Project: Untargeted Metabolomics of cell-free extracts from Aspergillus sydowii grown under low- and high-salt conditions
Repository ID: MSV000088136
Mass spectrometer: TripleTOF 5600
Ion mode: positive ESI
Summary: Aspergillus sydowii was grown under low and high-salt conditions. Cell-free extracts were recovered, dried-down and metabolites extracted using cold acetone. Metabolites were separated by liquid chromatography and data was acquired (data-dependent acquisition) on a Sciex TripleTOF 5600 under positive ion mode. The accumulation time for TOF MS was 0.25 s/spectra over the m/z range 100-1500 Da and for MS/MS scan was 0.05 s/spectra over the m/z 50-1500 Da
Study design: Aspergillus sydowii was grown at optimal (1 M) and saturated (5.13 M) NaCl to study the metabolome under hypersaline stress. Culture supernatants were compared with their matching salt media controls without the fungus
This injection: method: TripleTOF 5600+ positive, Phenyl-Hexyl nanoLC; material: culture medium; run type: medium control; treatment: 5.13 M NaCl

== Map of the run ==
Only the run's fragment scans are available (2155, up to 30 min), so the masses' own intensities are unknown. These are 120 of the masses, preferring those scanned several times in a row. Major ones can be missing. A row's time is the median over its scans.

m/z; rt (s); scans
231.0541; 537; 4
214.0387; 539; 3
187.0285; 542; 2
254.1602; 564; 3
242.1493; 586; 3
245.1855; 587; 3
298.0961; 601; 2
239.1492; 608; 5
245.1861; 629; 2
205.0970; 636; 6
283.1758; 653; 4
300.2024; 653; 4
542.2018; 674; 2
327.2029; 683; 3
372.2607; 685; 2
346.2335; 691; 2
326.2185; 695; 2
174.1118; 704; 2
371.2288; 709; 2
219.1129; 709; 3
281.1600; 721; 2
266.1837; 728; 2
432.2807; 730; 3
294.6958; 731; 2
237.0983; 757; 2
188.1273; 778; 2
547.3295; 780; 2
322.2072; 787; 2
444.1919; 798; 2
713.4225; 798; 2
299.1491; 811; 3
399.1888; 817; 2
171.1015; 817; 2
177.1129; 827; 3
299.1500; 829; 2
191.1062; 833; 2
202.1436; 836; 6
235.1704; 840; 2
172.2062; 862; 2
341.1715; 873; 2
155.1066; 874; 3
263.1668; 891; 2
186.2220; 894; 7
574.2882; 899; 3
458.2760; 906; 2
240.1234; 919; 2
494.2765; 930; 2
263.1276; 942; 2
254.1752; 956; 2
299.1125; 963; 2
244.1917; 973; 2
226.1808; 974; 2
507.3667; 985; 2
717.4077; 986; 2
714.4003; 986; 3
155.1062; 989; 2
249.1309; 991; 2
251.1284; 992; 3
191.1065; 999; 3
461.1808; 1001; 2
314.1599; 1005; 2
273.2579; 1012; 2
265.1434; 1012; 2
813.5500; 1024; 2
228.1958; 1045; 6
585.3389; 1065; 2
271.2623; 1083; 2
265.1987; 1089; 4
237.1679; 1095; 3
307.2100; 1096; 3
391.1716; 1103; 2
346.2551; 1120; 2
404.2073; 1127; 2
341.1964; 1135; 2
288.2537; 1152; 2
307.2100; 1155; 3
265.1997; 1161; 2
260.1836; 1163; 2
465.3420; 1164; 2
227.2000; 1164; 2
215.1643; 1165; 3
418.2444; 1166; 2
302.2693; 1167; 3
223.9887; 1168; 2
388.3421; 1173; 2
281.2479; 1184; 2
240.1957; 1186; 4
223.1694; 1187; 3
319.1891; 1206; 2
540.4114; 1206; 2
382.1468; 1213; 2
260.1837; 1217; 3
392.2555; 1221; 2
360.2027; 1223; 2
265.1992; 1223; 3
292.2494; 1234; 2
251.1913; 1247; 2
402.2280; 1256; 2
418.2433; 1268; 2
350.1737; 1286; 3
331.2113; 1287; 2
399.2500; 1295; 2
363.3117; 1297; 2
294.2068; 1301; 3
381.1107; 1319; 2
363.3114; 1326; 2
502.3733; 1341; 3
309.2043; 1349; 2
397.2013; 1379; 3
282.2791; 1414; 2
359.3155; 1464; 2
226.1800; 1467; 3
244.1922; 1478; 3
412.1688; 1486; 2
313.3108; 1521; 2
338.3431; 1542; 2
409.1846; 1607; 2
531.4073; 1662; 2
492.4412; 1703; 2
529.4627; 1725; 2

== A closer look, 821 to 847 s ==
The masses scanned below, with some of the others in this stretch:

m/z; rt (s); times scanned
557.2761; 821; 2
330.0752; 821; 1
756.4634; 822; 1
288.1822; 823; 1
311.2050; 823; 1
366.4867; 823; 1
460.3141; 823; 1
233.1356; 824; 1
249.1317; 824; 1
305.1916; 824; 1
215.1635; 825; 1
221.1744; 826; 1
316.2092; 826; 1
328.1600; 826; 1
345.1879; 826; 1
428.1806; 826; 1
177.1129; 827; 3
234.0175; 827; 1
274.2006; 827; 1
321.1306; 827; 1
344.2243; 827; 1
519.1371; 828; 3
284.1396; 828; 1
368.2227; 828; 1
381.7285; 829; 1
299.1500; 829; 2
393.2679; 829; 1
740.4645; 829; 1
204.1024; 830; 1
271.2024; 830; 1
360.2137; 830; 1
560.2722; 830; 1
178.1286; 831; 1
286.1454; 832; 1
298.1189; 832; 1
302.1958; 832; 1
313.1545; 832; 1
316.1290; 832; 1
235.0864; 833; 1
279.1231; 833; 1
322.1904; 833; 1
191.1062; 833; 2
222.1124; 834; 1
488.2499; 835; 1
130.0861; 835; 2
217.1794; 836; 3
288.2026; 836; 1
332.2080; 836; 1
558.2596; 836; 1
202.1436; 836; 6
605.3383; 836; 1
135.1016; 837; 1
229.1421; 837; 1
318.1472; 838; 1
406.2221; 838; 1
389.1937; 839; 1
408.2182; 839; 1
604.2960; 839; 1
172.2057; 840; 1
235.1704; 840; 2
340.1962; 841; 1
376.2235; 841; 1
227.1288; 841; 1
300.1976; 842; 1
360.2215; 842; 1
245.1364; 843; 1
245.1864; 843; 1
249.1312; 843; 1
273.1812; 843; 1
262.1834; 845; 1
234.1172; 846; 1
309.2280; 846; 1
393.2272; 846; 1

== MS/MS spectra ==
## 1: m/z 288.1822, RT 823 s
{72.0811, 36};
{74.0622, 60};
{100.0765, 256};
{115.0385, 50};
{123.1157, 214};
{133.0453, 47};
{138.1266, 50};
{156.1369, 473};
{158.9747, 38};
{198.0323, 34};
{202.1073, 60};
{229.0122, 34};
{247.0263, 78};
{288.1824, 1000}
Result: Composition C14H26NO5+; not identified further. This scan alone may not settle the call.

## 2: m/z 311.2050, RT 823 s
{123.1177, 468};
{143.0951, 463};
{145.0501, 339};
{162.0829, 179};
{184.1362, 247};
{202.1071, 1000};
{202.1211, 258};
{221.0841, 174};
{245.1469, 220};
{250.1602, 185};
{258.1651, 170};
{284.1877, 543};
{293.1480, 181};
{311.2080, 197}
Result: By mass alone: 123.1177 C9H15+.

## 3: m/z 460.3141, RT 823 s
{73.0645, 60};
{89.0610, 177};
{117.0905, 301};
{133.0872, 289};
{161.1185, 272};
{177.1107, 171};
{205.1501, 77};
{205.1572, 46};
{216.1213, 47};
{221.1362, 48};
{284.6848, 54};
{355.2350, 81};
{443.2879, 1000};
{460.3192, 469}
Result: Tentative composition C20H46NO10+. This scan alone may not settle the call. (p = 0.56).
Peak assignments:
- 443.2879 = C20H43O10+ (NH3 lost)
- 355.2350 = C16H35O8+
- 161.1185 = C8H17O3+
- 133.0872 = C6H13O3+
- 117.0905 = C6H13O2+
- 89.0610 = C4H9O2+
- 73.0645 = C4H9O+
Structure candidates for C20H42O10 [M+NH4]+, most likely first:
- PEG-10EO, CCOCCOCCOCCOCCOCCOCCOCCOCCOCCO, p=0.26
- something else, p=0.74

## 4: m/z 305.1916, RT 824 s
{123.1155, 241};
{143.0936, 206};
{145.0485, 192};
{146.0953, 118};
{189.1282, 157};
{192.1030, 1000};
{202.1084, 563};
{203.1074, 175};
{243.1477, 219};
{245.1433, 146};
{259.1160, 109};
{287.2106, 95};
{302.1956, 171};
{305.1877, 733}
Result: No annotation.

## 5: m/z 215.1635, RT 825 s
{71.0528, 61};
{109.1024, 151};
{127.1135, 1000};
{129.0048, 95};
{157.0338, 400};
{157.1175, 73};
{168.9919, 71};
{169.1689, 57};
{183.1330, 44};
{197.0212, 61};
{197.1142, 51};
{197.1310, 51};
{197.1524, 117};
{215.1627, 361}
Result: Tentative composition C12H23O3+. This scan alone may not settle the call.

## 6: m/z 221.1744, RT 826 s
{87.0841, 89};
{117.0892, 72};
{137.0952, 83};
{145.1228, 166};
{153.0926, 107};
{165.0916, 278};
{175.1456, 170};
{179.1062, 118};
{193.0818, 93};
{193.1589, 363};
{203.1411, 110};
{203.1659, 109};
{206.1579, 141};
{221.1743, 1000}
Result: Tentative composition C11H25O4+. The call may need more than this one scan.

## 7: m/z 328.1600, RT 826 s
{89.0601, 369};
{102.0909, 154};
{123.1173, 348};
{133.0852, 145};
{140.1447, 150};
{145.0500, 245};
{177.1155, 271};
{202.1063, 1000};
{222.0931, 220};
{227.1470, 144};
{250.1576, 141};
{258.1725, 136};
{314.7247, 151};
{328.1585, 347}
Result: By mass alone: 140.1447 C9H18N+, 123.1173 C9H15+, 89.0601 C4H9O2+.

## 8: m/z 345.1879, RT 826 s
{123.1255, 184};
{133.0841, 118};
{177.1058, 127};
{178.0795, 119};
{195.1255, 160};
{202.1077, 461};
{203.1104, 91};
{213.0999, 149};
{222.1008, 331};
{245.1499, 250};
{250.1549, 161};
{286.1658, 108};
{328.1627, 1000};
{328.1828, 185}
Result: Mass differences fit NH3 to 328.1627.

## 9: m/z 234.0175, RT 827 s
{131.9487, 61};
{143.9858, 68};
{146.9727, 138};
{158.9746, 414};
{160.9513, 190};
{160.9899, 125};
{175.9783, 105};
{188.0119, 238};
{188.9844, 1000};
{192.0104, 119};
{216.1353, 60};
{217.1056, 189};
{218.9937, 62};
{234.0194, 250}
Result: Likely inorganic or metal-containing ion. (p = 0.80)

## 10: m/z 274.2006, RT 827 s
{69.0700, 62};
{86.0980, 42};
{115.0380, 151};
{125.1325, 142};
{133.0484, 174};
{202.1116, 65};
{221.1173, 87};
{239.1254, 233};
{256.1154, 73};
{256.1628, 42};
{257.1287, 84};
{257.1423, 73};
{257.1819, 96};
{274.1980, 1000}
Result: By mass alone: 125.1325 C9H17+, 69.0700 C5H9+.

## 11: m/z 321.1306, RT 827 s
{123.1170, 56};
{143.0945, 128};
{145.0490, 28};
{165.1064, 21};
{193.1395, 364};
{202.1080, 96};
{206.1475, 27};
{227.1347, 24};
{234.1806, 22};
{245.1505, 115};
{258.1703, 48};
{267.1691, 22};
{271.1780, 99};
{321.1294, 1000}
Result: Composition C15H22NaO6+; not identified further. This ion alone may not settle the call.

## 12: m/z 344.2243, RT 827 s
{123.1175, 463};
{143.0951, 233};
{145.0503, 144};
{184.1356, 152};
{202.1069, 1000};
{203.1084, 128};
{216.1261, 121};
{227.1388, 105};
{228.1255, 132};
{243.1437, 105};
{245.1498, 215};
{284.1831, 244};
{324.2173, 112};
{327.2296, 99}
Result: By mass alone: 123.1175 C9H15+.

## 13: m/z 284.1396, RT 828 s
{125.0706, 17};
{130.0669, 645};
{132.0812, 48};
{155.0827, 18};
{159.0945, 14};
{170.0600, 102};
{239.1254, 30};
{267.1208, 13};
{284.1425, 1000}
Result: [M+H]+ of cyclo(L-Trp-L-Pro) (C16H17N3O2); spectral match. O=C1NC(Cc2c[nH]c3ccccc23)C(=O)N2CCCC12.
Peak assignments:
- 284.1425 = C16H18N3O2+ precursor
- 170.0600 = C11H8NO+
- 155.0827 = C7H11N2O2+
- 132.0812 = C9H10N+
- 125.0706 = C6H9N2O+

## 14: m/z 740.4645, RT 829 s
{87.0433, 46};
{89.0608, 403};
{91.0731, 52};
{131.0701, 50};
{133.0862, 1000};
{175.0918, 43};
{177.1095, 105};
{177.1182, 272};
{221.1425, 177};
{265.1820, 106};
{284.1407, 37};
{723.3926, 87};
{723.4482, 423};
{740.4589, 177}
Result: [M+NH4]+ of C32H66O17; best candidate, uncertain: HO-PEG16-OH, OCCOCCOCCOCCOCCOCCOCCOCCOCCOCCOCCOCCOCCOCCOCCOCCO. (p = 0.66). Likely class: Organooxygen compounds.
Peak assignments:
- 740.4589 = C32H70NO17+ precursor
- 265.1820 = C16H25O3+
- 221.1425 = C13H19NO2+•
- 133.0862 = C6H13O3+
- 131.0701 = C6H11O3+
- 89.0608 = C4H9O2+
- 87.0433 = C4H7O2+
Structure candidates for C32H66O17 [M+NH4]+, most likely first:
- HO-PEG16-OH, OCCOCCOCCOCCOCCOCCOCCOCCOCCOCCOCCOCCOCCOCCOCCOCCO, p=0.66
- something else, p=0.34

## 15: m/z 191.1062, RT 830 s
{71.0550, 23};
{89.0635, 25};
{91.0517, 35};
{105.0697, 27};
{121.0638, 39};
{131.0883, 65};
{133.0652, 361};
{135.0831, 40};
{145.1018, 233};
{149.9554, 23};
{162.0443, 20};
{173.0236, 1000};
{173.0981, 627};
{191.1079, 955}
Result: Composition C12H15O2+; not identified further. This scan alone may not settle the call.

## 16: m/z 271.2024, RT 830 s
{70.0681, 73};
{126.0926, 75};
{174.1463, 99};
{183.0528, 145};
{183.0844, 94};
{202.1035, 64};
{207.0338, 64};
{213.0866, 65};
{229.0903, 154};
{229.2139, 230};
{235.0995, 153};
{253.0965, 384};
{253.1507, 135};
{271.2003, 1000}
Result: By mass alone: 126.0926 C7H12NO+.

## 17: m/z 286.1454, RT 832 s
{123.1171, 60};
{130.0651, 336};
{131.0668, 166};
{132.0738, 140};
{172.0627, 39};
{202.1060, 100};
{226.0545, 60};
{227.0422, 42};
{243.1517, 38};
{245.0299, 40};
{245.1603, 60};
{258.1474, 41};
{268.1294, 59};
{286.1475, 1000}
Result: By mass alone: 123.1171 C9H15+.

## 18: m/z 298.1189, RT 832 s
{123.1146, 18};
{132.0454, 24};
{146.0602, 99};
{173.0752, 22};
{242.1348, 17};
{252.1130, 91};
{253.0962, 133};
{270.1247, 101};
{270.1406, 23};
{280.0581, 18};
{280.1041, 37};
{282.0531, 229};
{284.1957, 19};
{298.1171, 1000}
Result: Mass differences fit CO to 270.1247, CH2O2 to 252.1130.

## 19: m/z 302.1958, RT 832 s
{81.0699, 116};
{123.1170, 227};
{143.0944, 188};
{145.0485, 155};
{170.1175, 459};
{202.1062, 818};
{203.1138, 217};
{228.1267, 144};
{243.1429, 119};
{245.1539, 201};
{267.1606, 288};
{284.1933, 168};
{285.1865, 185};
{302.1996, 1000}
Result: Tentative composition C15H28NO5+.

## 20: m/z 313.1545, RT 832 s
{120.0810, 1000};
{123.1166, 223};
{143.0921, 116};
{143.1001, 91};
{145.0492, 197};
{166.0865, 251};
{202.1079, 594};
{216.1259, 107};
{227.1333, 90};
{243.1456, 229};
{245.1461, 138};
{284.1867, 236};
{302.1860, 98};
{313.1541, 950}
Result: Likely Phe-Phe, NC(Cc1ccccc1)C(=O)NC(Cc1ccccc1)C(=O)O or a close isomer (C18H20N2O3, [M+H]+). (p = 0.72).
Peak assignments:
- 313.1541 = C18H21N2O3+ precursor
- 216.1259 = C13H16N2O+•
- 166.0865 = C9H12NO2+
- 123.1166 = C9H15+
- 120.0810 = C8H10N+
Structure candidates for C18H20N2O3 [M+H]+, most likely first:
- Phe-Phe, NC(Cc1ccccc1)C(=O)NC(Cc1ccccc1)C(=O)O, p=0.24
- something else, p=0.76

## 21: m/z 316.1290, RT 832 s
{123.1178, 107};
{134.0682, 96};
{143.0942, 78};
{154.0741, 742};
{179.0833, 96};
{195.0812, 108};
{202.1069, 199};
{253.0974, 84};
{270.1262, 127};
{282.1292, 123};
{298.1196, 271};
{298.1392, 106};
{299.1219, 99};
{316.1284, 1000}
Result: Ion C16H18N3O4+, likely [M+H]+ of C16H17N3O4; structure open. (p = 0.95).
Peak assignments:
- 316.1284 = C16H18N3O4+ precursor
- 298.1196 = C16H16N3O3+ (H2O lost)
- 270.1262 = C15H16N3O2+ (CH2O2 lost)
- 253.0974 = C15H13N2O2+ (CH5NO2 lost)
- 195.0812 = C14H11O+
- 179.0833 = C9H11N2O2+
- 154.0741 = C7H10N2O2+•
Structure candidates for C16H17N3O4 [M+H]+, most likely first:
- Asperochramide D, O=C1NC(CC2(O)C(=O)Nc3ccccc32)C(=O)N2CCCC12, p=0.11
- something else, p=0.89

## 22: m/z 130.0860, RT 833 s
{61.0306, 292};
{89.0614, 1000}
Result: Tentative composition C6H12NO2+. This scan alone may not settle the call. Much of the strong signal is not assigned to this ion.

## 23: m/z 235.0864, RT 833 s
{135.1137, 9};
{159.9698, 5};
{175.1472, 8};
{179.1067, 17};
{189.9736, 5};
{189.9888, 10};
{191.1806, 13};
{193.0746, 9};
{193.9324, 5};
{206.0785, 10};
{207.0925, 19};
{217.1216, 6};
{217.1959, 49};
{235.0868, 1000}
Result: Tentative composition C15H11N2O+. The call may need more than this one scan.

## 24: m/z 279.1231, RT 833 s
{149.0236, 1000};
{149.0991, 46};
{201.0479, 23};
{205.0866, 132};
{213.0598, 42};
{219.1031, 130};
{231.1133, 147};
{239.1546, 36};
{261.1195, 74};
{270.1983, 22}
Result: Mass differences fit C2H4O2 to 219.1031. Candidate ion formulas, none certain: C15H19O5+ 0.58. The first would be C15H18O5 as [M+H]+. If C15H19O5+: fragments: 219.1031 C13H15O3+, 205.0866 C12H13O3+, 149.0236 C8H5O3+.

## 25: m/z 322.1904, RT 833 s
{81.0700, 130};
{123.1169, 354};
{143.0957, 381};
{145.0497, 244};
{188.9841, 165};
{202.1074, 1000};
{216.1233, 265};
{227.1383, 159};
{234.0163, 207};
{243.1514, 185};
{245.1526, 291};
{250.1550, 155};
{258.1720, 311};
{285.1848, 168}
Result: By mass alone: 123.1169 C9H15+, 81.0700 C6H9+.

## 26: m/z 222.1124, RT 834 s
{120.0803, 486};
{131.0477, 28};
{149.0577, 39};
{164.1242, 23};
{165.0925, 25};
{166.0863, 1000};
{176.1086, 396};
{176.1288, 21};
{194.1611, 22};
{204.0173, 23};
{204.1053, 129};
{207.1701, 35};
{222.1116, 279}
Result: Likely 3-phenyl-2-(propanoylamino)propanoic acid, CCC(=O)NC(Cc1ccccc1)C(=O)O (C12H15NO3, [M+H]+). (p = 0.72).
Peak assignments:
- 222.1116 = C12H16NO3+ precursor
- 176.1086 = C11H14NO+ (CH2O2 lost)
- 166.0863 = C9H12NO2+ (C3H4O lost)
- 120.0803 = C8H10N+ phenylalanine immonium
Structure candidates for C12H15NO3 [M+H]+, most likely first:
- 3-phenyl-2-(propanoylamino)propanoic acid, CCC(=O)NC(Cc1ccccc1)C(=O)O, p=0.72
- something else, p=0.28

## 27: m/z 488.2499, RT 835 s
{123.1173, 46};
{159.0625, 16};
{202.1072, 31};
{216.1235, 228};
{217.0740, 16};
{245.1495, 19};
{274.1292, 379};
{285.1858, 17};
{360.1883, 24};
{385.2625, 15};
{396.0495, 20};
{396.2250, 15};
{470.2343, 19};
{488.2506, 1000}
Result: Tentative composition C23H38NO10+. (p = 0.69).
Peak assignments:
- 488.2506 = C23H38NO10+ precursor
- 396.2250 = C17H34NO9+ (C6H4O lost)
- 360.1883 = C13H30NO10+
- 274.1292 = C12H20NO6+
- 216.1235 = C10H18NO4+
- 202.1072 = C9H16NO4+
- 123.1173 = C9H15+

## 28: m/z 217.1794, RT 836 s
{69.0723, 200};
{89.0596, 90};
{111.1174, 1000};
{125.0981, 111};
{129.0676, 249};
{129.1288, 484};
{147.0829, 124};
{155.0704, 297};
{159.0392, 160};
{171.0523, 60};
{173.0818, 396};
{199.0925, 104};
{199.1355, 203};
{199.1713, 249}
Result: Ion C12H25O3+, likely [M+H]+ of C12H24O3; structure open.

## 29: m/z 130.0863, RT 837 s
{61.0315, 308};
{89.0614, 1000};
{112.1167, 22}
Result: Tentative composition C6H12NO2+. This scan alone may not settle the call. Much of the strong signal is not assigned to this ion.

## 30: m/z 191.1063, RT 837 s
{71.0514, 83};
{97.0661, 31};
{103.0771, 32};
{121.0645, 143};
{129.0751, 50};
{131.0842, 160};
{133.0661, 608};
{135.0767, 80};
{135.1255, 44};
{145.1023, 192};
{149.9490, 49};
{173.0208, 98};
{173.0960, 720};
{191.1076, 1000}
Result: Ion C12H15O2+, likely [M+H]+ of C12H14O2; structure open. (p = 0.73).
Peak assignments:
- 191.1076 = C12H15O2+ precursor
- 173.0960 = C12H13O+ (H2O lost)
- 145.1023 = C11H13+ (CH2O2 lost)
- 133.0661 = C9H9O+ (C3H6O lost)
- 121.0645 = C8H9O+ (C4H6O lost)
- 97.0661 = C6H9O+ (C6H6O lost)

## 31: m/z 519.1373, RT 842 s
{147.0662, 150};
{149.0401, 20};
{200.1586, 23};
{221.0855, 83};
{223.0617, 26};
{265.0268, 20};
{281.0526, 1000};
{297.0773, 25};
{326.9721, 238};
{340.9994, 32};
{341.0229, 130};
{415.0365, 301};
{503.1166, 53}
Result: Likely siloxane background ion. (p = 0.95)

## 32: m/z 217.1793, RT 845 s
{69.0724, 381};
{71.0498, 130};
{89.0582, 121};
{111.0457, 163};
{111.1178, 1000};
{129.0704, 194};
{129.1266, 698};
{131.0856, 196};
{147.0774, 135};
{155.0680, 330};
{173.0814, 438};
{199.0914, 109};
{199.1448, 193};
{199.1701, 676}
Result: Ion C12H25O3+, likely [M+H]+ of C12H24O3; structure open.

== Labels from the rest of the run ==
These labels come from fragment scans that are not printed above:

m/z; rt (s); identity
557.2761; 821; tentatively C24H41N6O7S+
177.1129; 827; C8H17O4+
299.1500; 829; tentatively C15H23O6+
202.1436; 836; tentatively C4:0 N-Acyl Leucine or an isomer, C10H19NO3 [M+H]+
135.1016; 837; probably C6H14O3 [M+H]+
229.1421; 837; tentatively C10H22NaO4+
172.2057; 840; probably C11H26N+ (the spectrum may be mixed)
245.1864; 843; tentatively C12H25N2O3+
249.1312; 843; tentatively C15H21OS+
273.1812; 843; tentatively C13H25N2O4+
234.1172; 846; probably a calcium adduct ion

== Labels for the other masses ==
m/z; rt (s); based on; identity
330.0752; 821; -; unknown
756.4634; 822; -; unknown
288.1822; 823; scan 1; probably C14H26NO5+
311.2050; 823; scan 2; unknown
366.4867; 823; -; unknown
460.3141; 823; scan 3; tentatively C20H46NO10+, in a PEG-type series, so probably a contaminant
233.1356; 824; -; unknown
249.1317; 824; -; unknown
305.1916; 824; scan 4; unknown
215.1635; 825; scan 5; tentatively C12H23O3+
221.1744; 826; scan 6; tentatively C11H25O4+
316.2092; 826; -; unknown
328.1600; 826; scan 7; unknown
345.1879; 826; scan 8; unknown
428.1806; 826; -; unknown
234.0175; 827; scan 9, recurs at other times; probably an inorganic or metal-containing ion (perhaps background, or a peak's tail)
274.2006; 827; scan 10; unknown
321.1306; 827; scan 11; probably C15H22NaO6+
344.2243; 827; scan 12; unknown
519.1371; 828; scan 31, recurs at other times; probably a siloxane background ion (perhaps background, or a peak's tail)
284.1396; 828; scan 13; putatively cyclo(L-Trp-L-Pro), C16H17N3O2 [M+H]+
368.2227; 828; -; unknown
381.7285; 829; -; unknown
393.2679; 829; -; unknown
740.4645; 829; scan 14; tentatively HO-PEG16-OH, C32H66O17 [M+NH4]+, usually a lab contaminant
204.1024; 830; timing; probably [M+H-H2O]+ of the molecule that gives 222.1124 (likely 3-phenyl-2-(propanoylamino)propanoic acid)
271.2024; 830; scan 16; unknown
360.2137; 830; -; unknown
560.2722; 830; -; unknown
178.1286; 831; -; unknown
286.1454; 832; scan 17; unknown
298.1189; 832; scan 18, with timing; probably [M+H-H2O]+ of the molecule that gives 316.1290 (C16H17N3O4)
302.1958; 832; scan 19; tentatively C15H28NO5+
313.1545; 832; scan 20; likely Phe-Phe or an isomer, C18H20N2O3 [M+H]+
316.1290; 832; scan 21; probably C16H17N3O4 [M+H]+
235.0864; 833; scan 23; tentatively C15H11N2O+
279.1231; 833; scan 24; unknown
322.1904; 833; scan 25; unknown
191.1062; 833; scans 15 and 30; probably C12H14O2 [M+H]+
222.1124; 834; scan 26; likely 3-phenyl-2-(propanoylamino)propanoic acid, C12H15NO3 [M+H]+
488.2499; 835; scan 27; tentatively C23H38NO10+
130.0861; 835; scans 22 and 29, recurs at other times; tentatively C6H12NO2+ (the spectrum may be mixed) (perhaps background, or a peak's tail)
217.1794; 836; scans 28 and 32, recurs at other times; probably C12H24O3 [M+H]+ (perhaps background, or a peak's tail)
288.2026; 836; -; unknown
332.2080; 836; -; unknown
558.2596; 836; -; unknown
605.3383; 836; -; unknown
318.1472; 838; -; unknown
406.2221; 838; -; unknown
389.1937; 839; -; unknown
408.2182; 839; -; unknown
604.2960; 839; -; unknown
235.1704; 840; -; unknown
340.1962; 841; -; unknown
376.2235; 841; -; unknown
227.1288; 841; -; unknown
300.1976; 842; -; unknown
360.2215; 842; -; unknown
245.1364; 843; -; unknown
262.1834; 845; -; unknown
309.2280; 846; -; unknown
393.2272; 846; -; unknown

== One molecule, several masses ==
- At 832 s, 2 masses probably come from one molecule, C16H17N3O4: 316.1290 [M+H]+ and 298.1189 [M+H-H2O]+.
- At 834 s, 2 masses probably come from one molecule, likely 3-phenyl-2-(propanoylamino)propanoic acid (C12H15NO3): 222.1124 [M+H]+ and 204.1024 [M+H-H2O]+.